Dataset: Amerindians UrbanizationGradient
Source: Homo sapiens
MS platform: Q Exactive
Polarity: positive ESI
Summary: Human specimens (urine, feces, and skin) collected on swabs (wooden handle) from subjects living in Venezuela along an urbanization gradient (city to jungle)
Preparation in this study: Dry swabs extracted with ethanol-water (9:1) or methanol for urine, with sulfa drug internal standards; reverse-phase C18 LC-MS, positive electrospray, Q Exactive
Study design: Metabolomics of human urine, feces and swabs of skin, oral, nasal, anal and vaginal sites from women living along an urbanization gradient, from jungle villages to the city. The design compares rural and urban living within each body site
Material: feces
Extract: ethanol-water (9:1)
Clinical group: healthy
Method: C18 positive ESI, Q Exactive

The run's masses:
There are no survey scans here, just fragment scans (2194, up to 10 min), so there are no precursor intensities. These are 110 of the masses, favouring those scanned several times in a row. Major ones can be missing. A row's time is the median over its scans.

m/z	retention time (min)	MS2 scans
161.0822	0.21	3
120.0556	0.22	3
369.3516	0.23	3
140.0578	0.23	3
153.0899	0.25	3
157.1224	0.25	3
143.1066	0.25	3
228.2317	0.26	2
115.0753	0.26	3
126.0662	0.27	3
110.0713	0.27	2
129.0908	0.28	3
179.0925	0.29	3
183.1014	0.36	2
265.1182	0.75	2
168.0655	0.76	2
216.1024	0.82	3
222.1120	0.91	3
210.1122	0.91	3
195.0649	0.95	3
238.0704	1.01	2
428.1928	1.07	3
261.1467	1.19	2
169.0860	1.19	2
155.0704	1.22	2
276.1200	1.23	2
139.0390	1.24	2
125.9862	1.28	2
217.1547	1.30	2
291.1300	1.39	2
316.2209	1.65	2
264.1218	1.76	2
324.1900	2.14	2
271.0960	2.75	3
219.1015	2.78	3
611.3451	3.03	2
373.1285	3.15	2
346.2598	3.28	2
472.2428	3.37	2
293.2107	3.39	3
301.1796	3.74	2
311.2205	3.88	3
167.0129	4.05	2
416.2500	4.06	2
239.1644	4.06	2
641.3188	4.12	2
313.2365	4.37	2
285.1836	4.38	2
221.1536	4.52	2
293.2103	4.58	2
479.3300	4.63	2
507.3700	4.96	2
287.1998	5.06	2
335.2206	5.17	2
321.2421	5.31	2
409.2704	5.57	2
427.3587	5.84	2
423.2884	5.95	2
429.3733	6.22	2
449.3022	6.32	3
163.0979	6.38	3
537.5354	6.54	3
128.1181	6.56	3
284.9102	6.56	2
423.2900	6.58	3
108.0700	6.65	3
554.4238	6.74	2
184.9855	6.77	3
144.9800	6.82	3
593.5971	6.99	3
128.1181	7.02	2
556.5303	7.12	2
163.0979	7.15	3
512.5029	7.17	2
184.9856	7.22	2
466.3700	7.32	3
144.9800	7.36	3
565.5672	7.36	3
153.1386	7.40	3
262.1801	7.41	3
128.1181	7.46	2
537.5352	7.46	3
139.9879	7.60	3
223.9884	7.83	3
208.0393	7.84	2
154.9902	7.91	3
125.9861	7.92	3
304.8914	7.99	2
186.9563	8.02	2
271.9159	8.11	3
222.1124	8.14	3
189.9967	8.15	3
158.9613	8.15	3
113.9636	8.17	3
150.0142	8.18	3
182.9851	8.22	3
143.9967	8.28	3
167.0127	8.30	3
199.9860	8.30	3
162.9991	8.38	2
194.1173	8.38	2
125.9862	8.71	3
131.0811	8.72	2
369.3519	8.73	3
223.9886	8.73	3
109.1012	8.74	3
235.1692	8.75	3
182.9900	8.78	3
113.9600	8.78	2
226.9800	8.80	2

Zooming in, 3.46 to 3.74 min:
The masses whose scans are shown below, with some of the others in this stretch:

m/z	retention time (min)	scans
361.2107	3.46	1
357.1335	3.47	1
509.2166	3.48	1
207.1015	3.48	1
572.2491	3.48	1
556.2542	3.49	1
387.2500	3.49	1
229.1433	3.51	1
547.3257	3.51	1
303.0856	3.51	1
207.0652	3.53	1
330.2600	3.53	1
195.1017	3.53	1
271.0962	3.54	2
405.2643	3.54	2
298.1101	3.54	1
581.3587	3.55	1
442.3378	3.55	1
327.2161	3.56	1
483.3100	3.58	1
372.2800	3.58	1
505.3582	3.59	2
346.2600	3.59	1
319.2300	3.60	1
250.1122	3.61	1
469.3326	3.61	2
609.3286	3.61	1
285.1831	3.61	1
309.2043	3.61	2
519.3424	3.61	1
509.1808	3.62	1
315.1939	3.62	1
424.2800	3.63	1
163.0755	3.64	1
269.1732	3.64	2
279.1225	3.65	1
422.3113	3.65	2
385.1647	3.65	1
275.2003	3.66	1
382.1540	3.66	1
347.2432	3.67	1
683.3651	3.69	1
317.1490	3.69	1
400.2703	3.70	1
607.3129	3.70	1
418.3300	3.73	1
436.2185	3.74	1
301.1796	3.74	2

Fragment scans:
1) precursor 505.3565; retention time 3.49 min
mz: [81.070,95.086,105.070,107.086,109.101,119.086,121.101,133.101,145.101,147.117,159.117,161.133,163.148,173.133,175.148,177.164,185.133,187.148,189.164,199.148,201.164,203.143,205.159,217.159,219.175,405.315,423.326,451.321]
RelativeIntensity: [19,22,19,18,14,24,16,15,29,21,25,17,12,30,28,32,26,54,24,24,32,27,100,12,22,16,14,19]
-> Ion C30H49O6+, likely [M+H]+ of C30H48O6; structure open. (p = 0.99).
Possible structures for C30H48O6 [M+H]+ (probability): Myrianthic acid, CC1CCC2(C(=O)O)CCC3(C)C(=CCC4C5(C)CC(O)C(O)C(C)(CO)C5CCC43C)C2C1(C)O, p=15% | Arjungenin, CC1(C)CCC2(C(=O)O)CCC3(C)C(=CCC4C5(C)CC(O)C(O)C(C)(CO)C5CCC43C)C2C1O, p=10% | 1,2,3,19-Tetrahydroxyurs-12-en-28-oic acid, CC1CCC2(C(=O)O)CCC3(C)C(=CCC4C5(C)C(O)C(O)C(O)C(C)(C)C5CCC43C)C2C1(C)O, p=4% | other, p=71%
Assigned peaks: 81.070 C6H9+ | 95.086 C7H11+ | 105.070 C8H9+ | 107.086 C8H11+ | 109.101 C8H13+ | 119.086 C9H11+ | 133.101 C10H13+ | 145.101 C11H13+ | 147.117 C11H15+ | 159.117 C12H15+ | 161.133 C12H17+ | 163.148 C12H19+ | 173.133 C13H17+ | 175.148 C13H19+ | 177.164 C13H21+ | 185.133 C14H17+ | 187.148 C14H19+ | 189.164 C14H21+ | 199.148 C15H19+ | 201.164 C15H21+ | 203.143 C14H19O+ | 205.159 C14H21O+ | 217.159 C15H21O+ | 219.175 C15H23O+ | 405.315 C29H41O+ | 423.326 C29H43O2+ | 451.321 C30H43O3+ (3 H2O lost)

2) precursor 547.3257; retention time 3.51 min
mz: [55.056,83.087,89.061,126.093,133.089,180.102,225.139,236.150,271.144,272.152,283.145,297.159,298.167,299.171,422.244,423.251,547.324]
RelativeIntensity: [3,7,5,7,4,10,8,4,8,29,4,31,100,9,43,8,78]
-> Tentative composition C32H43N4O4+. This scan alone may not settle the call. (p = 0.68).
Assigned peaks: 180.102 C10H14NO2+ | 225.139 C15H17N2+ | 271.144 C16H19N2O2+ | 272.152 C16H20N2O2+• | 297.159 C18H21N2O2+ | 298.167 C18H22N2O2+• | 422.244 C25H32N3O3+ | 547.324 C32H43N4O4+ (precursor)

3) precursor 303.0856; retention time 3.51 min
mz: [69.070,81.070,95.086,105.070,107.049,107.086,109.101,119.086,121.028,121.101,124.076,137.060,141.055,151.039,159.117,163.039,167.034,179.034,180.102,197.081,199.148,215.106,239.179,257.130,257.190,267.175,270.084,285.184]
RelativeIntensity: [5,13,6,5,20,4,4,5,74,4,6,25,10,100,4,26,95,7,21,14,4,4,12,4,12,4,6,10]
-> Ion C16H15O6+, likely [M+H]+ of C16H14O6; structure open. (p = 0.96).
Assigned peaks: 69.070 C5H9+ | 81.070 C6H9+ | 105.070 C8H9+ | 107.049 C7H7O+ | 119.086 C9H11+ | 121.028 C7H5O2+ | 137.060 C8H9O2+ | 141.055 C7H9O3+ | 151.039 C8H7O3+ | 163.039 C9H7O3+ | 167.034 C8H7O4+ | 179.034 C9H7O4+

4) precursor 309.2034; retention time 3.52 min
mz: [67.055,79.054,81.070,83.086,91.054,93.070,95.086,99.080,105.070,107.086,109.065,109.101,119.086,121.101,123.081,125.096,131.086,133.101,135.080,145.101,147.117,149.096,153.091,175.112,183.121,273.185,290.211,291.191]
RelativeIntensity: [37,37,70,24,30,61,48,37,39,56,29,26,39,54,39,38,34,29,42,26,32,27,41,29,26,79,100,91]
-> Composition C18H29O4+; not identified further. (p = 1.00).
Assigned peaks: 67.055 C5H7+ | 79.054 C6H7+ | 81.070 C6H9+ | 83.086 C6H11+ | 91.054 C7H7+ | 93.070 C7H9+ | 95.086 C7H11+ | 99.080 C6H11O+ | 105.070 C8H9+ | 107.086 C8H11+ | 109.065 C7H9O+ | 109.101 C8H13+ | 119.086 C9H11+ | 123.081 C8H11O+ | 125.096 C8H13O+ | 131.086 C10H11+ | 133.101 C10H13+ | 135.080 C9H11O+ | 145.101 C11H13+ | 147.117 C11H15+ | 149.096 C10H13O+ | 153.091 C9H13O2+ | 175.112 C12H15O+ | 273.185 C18H25O2+ (2 H2O lost)

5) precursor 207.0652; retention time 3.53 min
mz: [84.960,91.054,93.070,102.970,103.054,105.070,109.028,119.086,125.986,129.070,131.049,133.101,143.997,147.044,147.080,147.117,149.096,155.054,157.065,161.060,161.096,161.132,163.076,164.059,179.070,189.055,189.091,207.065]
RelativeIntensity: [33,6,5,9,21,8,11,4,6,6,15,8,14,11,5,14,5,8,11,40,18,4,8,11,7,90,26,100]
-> Composition C11H11O4+; not identified further. (p = 1.00).
Assigned peaks: 91.054 C7H7+ | 93.070 C7H9+ | 103.054 C8H7+ | 105.070 C8H9+ | 109.028 C6H5O2+ (C5H6O2 lost) | 119.086 C9H11+ (C2O4 lost) | 129.070 C10H9+ (CH2O4 lost) | 131.049 C9H7O+ (C2H4O3 lost) | 147.044 C9H7O2+ (C2H4O2 lost) | 161.060 C10H9O2+ (CH2O2 lost) | 163.076 C10H11O2+ (CO2 lost) | 179.070 C10H11O3+ (CO lost) | 189.055 C11H9O3+ (H2O lost) | 207.065 C11H11O4+ (precursor)

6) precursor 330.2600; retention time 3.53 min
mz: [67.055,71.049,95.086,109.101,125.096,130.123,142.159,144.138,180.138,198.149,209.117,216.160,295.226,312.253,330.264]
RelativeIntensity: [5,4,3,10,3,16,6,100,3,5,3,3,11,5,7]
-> Low-mass fragments fit 109.101 C8H13+.

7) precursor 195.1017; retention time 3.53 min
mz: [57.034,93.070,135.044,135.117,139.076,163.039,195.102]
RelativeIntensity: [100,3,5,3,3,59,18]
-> Ion C11H15O3+, likely [M+H]+ of C11H14O3; structure open. (p = 0.88).
Assigned peaks: 57.034 C3H5O+ | 135.044 C8H7O2+ (C3H8O lost) | 195.102 C11H15O3+ (precursor)

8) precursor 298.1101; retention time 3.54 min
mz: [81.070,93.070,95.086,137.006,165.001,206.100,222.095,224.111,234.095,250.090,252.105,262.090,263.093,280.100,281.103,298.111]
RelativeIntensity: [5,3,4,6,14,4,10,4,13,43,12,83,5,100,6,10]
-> Ion C14H20NO4S+, likely [M+H]+ of C14H19NO4S; structure open. (p = 0.94).
Assigned peaks: 81.070 C6H9+ | 137.006 C7H5OS+ | 165.001 C8H5O2S+ | 222.095 C12H16NOS+ (C2H4O3 lost) | 224.111 C12H18NOS+ (C2H2O3 lost) | 234.095 C13H16NOS+ (CH2O2 + H2O lost) | 250.090 C13H16NO2S+ (CH4O2 lost) | 252.105 C13H18NO2S+ (CH2O2 lost) | 262.090 C14H16NO2S+ (2 H2O lost) | 280.100 C14H18NO3S+ (H2O lost) | 298.111 C14H20NO4S+ (precursor)

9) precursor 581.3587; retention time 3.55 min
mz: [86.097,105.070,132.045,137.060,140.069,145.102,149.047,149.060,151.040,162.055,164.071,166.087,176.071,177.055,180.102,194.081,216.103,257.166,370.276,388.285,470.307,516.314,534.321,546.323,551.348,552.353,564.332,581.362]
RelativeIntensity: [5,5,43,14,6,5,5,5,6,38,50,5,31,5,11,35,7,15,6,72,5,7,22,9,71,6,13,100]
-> Tentative composition C34H49N2O6+. (p = 0.69).
Assigned peaks: 86.097 C5H12N+ | 105.070 C8H9+ | 132.045 C8H6NO+ | 137.060 C8H9O2+ | 145.102 C11H13+ | 149.060 C9H9O2+ | 151.040 C8H7O3+ | 162.055 C9H8NO2+ | 164.071 C9H10NO2+ | 166.087 C9H12NO2+ | 176.071 C10H10NO2+ | 177.055 C10H9O3+ | 180.102 C10H14NO2+ | 194.081 C10H12NO3+ | 216.103 C13H14NO2+ | 257.166 C16H21N2O+ | 370.276 C24H36NO2+ | 388.285 C24H38NO3+ | 470.307 C32H40NO2+ | 516.314 C33H42NO4+ | 534.321 C33H44NO5+ (CH5NO lost) | 546.323 C34H44NO5+ (H2O + NH3 lost) | 551.348 C33H47N2O5+ (CH2O lost) | 564.332 C34H46NO6+ (NH3 lost) | 581.362 C34H49N2O6+ (precursor)

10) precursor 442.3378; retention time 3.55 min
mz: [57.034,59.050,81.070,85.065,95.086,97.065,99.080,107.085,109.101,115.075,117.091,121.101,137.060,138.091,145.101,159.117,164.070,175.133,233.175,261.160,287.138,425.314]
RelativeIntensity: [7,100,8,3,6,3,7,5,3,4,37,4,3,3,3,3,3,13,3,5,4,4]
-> Tentatively PPG (7), CC(O)COC(C)COC(C)COC(C)COC(C)COC(C)COC(C)CO (C21H44O8, [M+NH4]+). (p = 0.68). Class: Organooxygen compounds.
Possible structures for C21H44O8 [M+NH4]+ (probability): PPG (7), CC(O)COC(C)COC(C)COC(C)COC(C)COC(C)COC(C)CO, p=68% | CC(O)COCC(C)OCC(C)OCC(C)OCC(C)OCC(C)OCC(C)O, p=5% | other, p=27%
Assigned peaks: 57.034 C3H5O+ | 59.050 C3H7O+ | 81.070 C6H9+ | 95.086 C7H11+ | 99.080 C6H11O+ | 107.085 C8H11+ | 117.091 C6H13O2+ | 175.133 C9H19O3+

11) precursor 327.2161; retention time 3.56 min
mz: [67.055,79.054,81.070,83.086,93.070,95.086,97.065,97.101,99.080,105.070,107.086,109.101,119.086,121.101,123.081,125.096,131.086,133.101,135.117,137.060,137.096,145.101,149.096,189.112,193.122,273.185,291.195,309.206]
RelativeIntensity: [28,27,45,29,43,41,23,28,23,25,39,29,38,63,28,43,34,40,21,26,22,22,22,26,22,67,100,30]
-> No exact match. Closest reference: FA 18:2;O3 ([M+H-H2O]+ 311.2217), shifted by +15.9949 (+O). That gives C18H31O5+. Likely change: an extra oxygen (hydroxylated or oxidized form). The formula is firmer than the structure.
Assigned peaks: 67.055 C5H7+ | 79.054 C6H7+ | 81.070 C6H9+ | 83.086 C6H11+ | 93.070 C7H9+ | 95.086 C7H11+ | 97.065 C6H9O+ | 97.101 C7H13+ | 99.080 C6H11O+ | 105.070 C8H9+ | 107.086 C8H11+ | 109.101 C8H13+ | 119.086 C9H11+ | 123.081 C8H11O+ | 125.096 C8H13O+ | 131.086 C10H11+ | 133.101 C10H13+ | 135.117 C10H15+ | 137.096 C9H13O+ | 145.101 C11H13+ | 149.096 C10H13O+ | 193.122 C12H17O2+ | 273.185 C18H25O2+ (3 H2O lost) | 291.195 C18H27O3+ (2 H2O lost) | 309.206 C18H29O4+ (H2O lost)

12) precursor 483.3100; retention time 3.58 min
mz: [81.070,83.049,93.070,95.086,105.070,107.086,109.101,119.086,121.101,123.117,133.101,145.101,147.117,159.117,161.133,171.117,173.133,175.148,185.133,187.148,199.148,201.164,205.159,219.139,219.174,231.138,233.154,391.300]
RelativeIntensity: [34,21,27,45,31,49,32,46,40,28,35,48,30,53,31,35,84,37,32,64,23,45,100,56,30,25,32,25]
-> Composition C30H43O5+; not identified further. (p = 0.99).
Assigned peaks: 81.070 C6H9+ | 83.049 C5H7O+ | 93.070 C7H9+ | 95.086 C7H11+ | 105.070 C8H9+ | 107.086 C8H11+ | 109.101 C8H13+ | 119.086 C9H11+ | 123.117 C9H15+ | 133.101 C10H13+ | 145.101 C11H13+ | 147.117 C11H15+ | 159.117 C12H15+ | 161.133 C12H17+ | 171.117 C13H15+ | 173.133 C13H17+ | 175.148 C13H19+ | 185.133 C14H17+ | 187.148 C14H19+ | 199.148 C15H19+ | 201.164 C15H21+ | 205.159 C14H21O+ | 219.139 C14H19O2+ | 219.174 C15H23O+ | 231.138 C15H19O2+ | 233.154 C15H21O2+ | 391.300 C28H39O+ (C2H4O4 lost)

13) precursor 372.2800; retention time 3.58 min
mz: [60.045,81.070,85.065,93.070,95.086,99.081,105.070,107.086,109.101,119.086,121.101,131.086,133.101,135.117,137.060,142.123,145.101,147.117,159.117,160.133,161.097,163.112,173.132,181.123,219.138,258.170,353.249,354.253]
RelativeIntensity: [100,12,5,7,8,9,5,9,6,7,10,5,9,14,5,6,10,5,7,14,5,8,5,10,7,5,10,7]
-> Low-mass fragments fit 159.117 C12H15+, 147.117 C11H15+, 145.101 C11H13+, 135.117 C10H15+, 133.101 C10H13+, 119.086 C9H11+, 109.101 C8H13+, 107.086 C8H11+, 105.070 C8H9+, 95.086 C7H11+, 93.070 C7H9+, 81.070 C6H9+, 60.045 C2H6NO+.

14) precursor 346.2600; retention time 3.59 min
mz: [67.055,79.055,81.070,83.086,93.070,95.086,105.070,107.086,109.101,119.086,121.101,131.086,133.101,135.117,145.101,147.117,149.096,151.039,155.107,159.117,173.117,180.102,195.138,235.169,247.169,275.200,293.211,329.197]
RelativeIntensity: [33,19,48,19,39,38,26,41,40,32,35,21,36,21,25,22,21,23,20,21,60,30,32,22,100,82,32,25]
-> Tentative composition C18H36NO5+. This scan alone may not settle the call. (p = 0.86).
Assigned peaks: 67.055 C5H7+ | 79.055 C6H7+ | 81.070 C6H9+ | 83.086 C6H11+ | 93.070 C7H9+ | 95.086 C7H11+ | 105.070 C8H9+ | 107.086 C8H11+ | 109.101 C8H13+ | 119.086 C9H11+ | 131.086 C10H11+ | 133.101 C10H13+ | 135.117 C10H15+ | 145.101 C11H13+ | 147.117 C11H15+ | 149.096 C10H13O+ | 151.039 C8H7O3+ | 155.107 C9H15O2+ | 159.117 C12H15+ | 173.117 C9H17O3+ | 180.102 C10H14NO2+ | 235.169 C15H23O2+ | 247.169 C16H23O2+ | 275.200 C18H27O2+ | 293.211 C18H29O3+ (2 H2O + NH3 lost)

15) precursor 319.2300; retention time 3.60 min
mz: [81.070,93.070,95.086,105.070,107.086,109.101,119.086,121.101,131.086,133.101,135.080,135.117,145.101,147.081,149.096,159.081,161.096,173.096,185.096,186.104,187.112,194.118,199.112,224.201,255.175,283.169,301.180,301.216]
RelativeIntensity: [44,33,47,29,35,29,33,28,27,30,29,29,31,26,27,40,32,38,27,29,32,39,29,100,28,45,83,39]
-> Low-mass fragments fit 119.086 C9H11+, 109.101 C8H13+, 107.086 C8H11+, 105.070 C8H9+, 95.086 C7H11+, 93.070 C7H9+, 81.070 C6H9+.

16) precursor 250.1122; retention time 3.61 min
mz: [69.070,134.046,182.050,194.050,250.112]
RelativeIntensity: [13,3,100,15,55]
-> Composition C11H16N5S+; not identified further. (p = 1.00).
Assigned peaks: 69.070 C5H9+ | 182.050 C6H8N5S+ (C5H8 lost) | 194.050 C7H8N5S+ (C4H8 lost) | 250.112 C11H16N5S+ (precursor)

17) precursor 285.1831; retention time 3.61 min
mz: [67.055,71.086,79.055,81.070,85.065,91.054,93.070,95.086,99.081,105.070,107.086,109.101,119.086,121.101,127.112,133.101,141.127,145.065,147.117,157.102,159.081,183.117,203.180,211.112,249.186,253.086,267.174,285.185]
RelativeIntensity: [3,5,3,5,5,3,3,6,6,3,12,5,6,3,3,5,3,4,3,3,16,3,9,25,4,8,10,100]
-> Composition C19H25O2+; not identified further. (p = 1.00).
Assigned peaks: 67.055 C5H7+ | 71.086 C5H11+ | 79.055 C6H7+ | 81.070 C6H9+ | 85.065 C5H9O+ | 91.054 C7H7+ | 93.070 C7H9+ | 95.086 C7H11+ | 99.081 C6H11O+ | 105.070 C8H9+ | 107.086 C8H11+ | 109.101 C8H13+ | 119.086 C9H11+ | 127.112 C8H15O+ | 133.101 C10H13+ | 141.127 C9H17O+ | 145.065 C10H9O+ | 147.117 C11H15+ | 157.102 C12H13+ | 159.081 C11H11O+ | 183.117 C14H15+ | 203.180 C15H23+ (C4H2O2 lost) | 211.112 C15H15O+ (C4H10O lost) | 267.174 C19H23O+ (H2O lost) | 285.185 C19H25O2+ (precursor)

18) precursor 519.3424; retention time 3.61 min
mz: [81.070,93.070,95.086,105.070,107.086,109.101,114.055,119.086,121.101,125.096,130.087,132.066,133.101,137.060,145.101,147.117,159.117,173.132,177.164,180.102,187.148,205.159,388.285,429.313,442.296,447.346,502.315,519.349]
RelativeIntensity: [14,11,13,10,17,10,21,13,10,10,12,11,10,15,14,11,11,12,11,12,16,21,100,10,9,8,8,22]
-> Tentative composition C29H47N2O6+. (p = 0.80).
Possible structures (probability): Delaminomycin A, CCC(O)C(C)C=CC=CC(O)CC1C=CC2CC(C)CC(C)C2C1(C)C(O)=C1C(=O)NC(O)C1=O as [M+NH4]+, p=14% | CCC(O)C(C)C=CC=CC(O)CC1C=CC2CC(C)CC(C)C2C1(C)C(=O)N1C(=O)NC(OC)C1O as [M+H]+, p=8% | CCC(O)C(C)C=CC=CC(O)CC1C=CC2CC(C)CC(C)C2C1(C)C(=O)C1C(=O)NC(O)C1=O as [M+NH4]+, p=8% | other, p=70%
Assigned peaks: 81.070 C6H9+ | 93.070 C7H9+ | 95.086 C7H11+ | 105.070 C8H9+ | 107.086 C8H11+ | 109.101 C8H13+ | 114.055 C5H8NO2+ | 119.086 C9H11+ | 125.096 C8H13O+ | 130.087 C6H12NO2+ | 132.066 C5H10NO3+ | 133.101 C10H13+ | 137.060 C8H9O2+ | 145.101 C11H13+ | 147.117 C11H15+ | 159.117 C12H15+ | 173.132 C13H17+ | 177.164 C13H21+ | 180.102 C10H14NO2+ | 187.148 C14H19+ | 205.159 C14H21O+ | 388.285 C24H38NO3+ | 429.313 C26H41N2O3+ (C3H6O3 lost) | 442.296 C27H40NO4+ (C2H7NO2 lost) | 447.346 C28H47O4+ (CN2O2 lost) | 502.315 C29H44NO6+ (NH3 lost) | 519.349 C29H47N2O6+ (precursor)

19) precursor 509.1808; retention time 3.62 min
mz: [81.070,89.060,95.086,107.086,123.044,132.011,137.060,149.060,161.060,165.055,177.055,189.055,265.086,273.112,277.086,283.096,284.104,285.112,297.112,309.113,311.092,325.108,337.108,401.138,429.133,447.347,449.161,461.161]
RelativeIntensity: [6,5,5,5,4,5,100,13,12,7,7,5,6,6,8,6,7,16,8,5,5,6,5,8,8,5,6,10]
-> [M+H]+ of C28H28O9; a weak lead is COc1cc(C2Oc3c(OC)cc(C4Oc5c(OC)cc(C=O)cc5C4CO)cc3C2CO)ccc1O or something close to it. (p = 0.51).
Possible structures for C28H28O9 [M+H]+ (probability): COc1cc(C2Oc3c(OC)cc(C4Oc5c(OC)cc(C=O)cc5C4CO)cc3C2CO)ccc1O, p=27% | other, p=73%
Assigned peaks: 81.070 C6H9+ | 89.060 C4H9O2+ | 95.086 C7H11+ | 107.086 C8H11+ | 123.044 C7H7O2+ | 137.060 C8H9O2+ | 149.060 C9H9O2+ | 161.060 C10H9O2+ | 165.055 C9H9O3+ | 177.055 C10H9O3+ | 189.055 C11H9O3+ | 265.086 C17H13O3+ | 273.112 C16H17O4+ | 277.086 C18H13O3+ | 283.096 C17H15O4+ | 285.112 C17H17O4+ | 297.112 C18H17O4+ | 309.113 C19H17O4+ | 311.092 C18H15O5+ | 325.108 C19H17O5+ | 337.108 C20H17O5+ | 401.138 C25H21O5+ | 429.133 C26H21O6+ | 449.161 C26H25O7+ (C2H4O2 lost) | 461.161 C27H25O7+ (CH4O2 lost)

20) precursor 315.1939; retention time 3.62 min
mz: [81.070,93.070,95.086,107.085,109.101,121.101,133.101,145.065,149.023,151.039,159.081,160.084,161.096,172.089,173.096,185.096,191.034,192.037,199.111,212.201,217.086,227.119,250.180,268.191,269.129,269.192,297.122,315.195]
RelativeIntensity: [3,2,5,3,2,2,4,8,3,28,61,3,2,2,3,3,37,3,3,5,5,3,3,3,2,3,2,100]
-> Composition C18H28NaO3+; not identified further. Another ion of the same compound would help confirm this. (p = 0.96).
Assigned peaks: 81.070 C6H9+ | 93.070 C7H9+ | 95.086 C7H11+ | 107.085 C8H11+ | 133.101 C10H13+ | 145.065 C10H9O+ | 151.039 C8H7O3+ | 159.081 C11H11O+ | 173.096 C12H13O+ | 315.195 C18H28NaO3+ (precursor)

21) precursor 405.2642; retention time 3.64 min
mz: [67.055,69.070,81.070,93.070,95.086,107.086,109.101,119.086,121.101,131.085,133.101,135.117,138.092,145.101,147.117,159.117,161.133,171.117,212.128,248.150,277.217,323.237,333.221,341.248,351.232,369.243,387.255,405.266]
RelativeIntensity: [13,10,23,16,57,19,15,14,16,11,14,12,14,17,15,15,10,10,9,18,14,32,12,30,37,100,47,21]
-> Ion C24H37O5+, likely [M+H]+ of C24H36O5; structure open. (p = 0.81).
Possible structures for C24H36O5 [M+H]+ (probability): 6,7-diketolithocholic acid, CC(CCC(=O)O)C1CCC2C3C(=O)C(=O)C4CC(O)CCC4(C)C3CCC12C, p=5% | 3alpha,12alpha-Dihydroxy-6-oxo-5beta-chol-7-en-24-oic Acid, CC(CCC(=O)O)C1CCC2C3=CC(=O)C4CC(O)CCC4(C)C3CC(O)C21C, p=4% | 2beta,3beta-Dihydroxy-6-oxo-5alpha-chol-7-en-24-oic acid, CC(CCC(=O)O)C1CCC2C3=CC(=O)C4CC(O)C(O)CC4(C)C3CCC21C, p=3% | other, p=88%
Assigned peaks: 67.055 C5H7+ | 69.070 C5H9+ | 81.070 C6H9+ | 93.070 C7H9+ | 95.086 C7H11+ | 107.086 C8H11+ | 109.101 C8H13+ | 119.086 C9H11+ | 131.085 C10H11+ | 133.101 C10H13+ | 135.117 C10H15+ | 145.101 C11H13+ | 147.117 C11H15+ | 159.117 C12H15+ | 161.133 C12H17+ | 171.117 C13H15+ | 277.217 C18H29O2+ | 323.237 C23H31O+ | 333.221 C24H29O+ | 341.248 C23H33O2+ (CH2O2 + H2O lost) | 351.232 C24H31O2+ (3 H2O lost) | 369.243 C24H33O3+ (2 H2O lost) | 387.255 C24H35O4+ (H2O lost) | 405.266 C24H37O5+ (precursor)

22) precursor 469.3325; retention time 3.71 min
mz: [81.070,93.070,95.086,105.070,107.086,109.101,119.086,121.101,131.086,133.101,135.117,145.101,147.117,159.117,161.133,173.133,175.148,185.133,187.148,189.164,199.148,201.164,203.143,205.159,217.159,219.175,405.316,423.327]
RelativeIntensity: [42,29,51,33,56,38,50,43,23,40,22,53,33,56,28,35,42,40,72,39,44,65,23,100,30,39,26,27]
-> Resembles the [M+H]+ spectrum of a known compound (C=C(C)C1CCC2(C(=O)O)CCC3(C)C(CCC4C5(C)CCC(=O)C(C)(C)C5C(O)CC43C)C12, m/z 471.3469); the precursor differs by -H2. That gives C30H44O4 ([M+H]+). Probably two fewer hydrogens (one more ring or double bond); the site is not known. Treat the relationship as a lead only.
Assigned peaks: 81.070 C6H9+ | 93.070 C7H9+ | 95.086 C7H11+ | 105.070 C8H9+ | 107.086 C8H11+ | 109.101 C8H13+ | 119.086 C9H11+ | 131.086 C10H11+ | 133.101 C10H13+ | 135.117 C10H15+ | 145.101 C11H13+ | 147.117 C11H15+ | 159.117 C12H15+ | 161.133 C12H17+ | 173.133 C13H17+ | 175.148 C13H19+ | 185.133 C14H17+ | 187.148 C14H19+ | 189.164 C14H21+ | 199.148 C15H19+ | 201.164 C15H21+ | 203.143 C14H19O+ | 205.159 C14H21O+ | 217.159 C15H21O+ | 219.175 C15H23O+ | 405.316 C29H41O+ (CH2O2 + H2O lost)

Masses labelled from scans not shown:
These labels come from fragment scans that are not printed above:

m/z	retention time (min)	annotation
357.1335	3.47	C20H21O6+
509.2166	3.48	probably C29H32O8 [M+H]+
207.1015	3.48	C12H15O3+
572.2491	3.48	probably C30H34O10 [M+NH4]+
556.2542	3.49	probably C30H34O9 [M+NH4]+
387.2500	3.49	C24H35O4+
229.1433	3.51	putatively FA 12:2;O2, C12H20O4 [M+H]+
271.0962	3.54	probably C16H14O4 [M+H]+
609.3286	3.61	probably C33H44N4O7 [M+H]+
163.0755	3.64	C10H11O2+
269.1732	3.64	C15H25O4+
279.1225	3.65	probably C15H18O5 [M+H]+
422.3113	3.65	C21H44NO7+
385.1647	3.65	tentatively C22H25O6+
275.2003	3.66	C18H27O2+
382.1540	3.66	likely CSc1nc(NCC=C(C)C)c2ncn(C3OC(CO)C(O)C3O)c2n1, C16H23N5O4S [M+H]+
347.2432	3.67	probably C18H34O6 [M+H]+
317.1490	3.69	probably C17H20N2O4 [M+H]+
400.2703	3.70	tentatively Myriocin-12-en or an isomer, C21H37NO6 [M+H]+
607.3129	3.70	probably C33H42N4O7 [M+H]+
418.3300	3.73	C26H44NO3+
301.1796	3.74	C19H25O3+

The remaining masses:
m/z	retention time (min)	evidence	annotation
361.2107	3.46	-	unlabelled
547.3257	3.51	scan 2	tentatively C32H43N4O4+
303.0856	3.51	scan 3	probably C16H14O6 [M+H]+
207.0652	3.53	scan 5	C11H11O4+
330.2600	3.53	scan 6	unlabelled
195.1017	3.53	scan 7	probably C11H14O3 [M+H]+
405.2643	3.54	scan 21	probably C24H36O5 [M+H]+
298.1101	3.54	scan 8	probably C14H19NO4S [M+H]+
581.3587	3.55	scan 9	tentatively C34H49N2O6+
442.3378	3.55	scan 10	tentatively PPG (7), C21H44O8 [M+NH4]+, usually a lab contaminant
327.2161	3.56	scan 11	C18H31O5+
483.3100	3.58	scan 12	C30H43O5+
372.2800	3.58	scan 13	unlabelled
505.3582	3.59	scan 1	probably C30H48O6 [M+H]+
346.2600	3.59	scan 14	tentatively C18H36NO5+
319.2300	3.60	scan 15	unlabelled
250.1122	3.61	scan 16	C11H16N5S+
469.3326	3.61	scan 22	probably C30H44O4 [M+H]+
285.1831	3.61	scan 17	C19H25O2+
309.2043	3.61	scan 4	C18H29O4+
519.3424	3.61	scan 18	tentatively C29H47N2O6+
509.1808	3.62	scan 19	tentatively COc1cc(C2Oc3c(OC)cc(C4Oc5c(OC)cc(C=O)cc5C4CO)cc3C2CO)ccc1O or an isomer, C28H28O9 [M+H]+
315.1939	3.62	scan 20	probably C18H28NaO3+
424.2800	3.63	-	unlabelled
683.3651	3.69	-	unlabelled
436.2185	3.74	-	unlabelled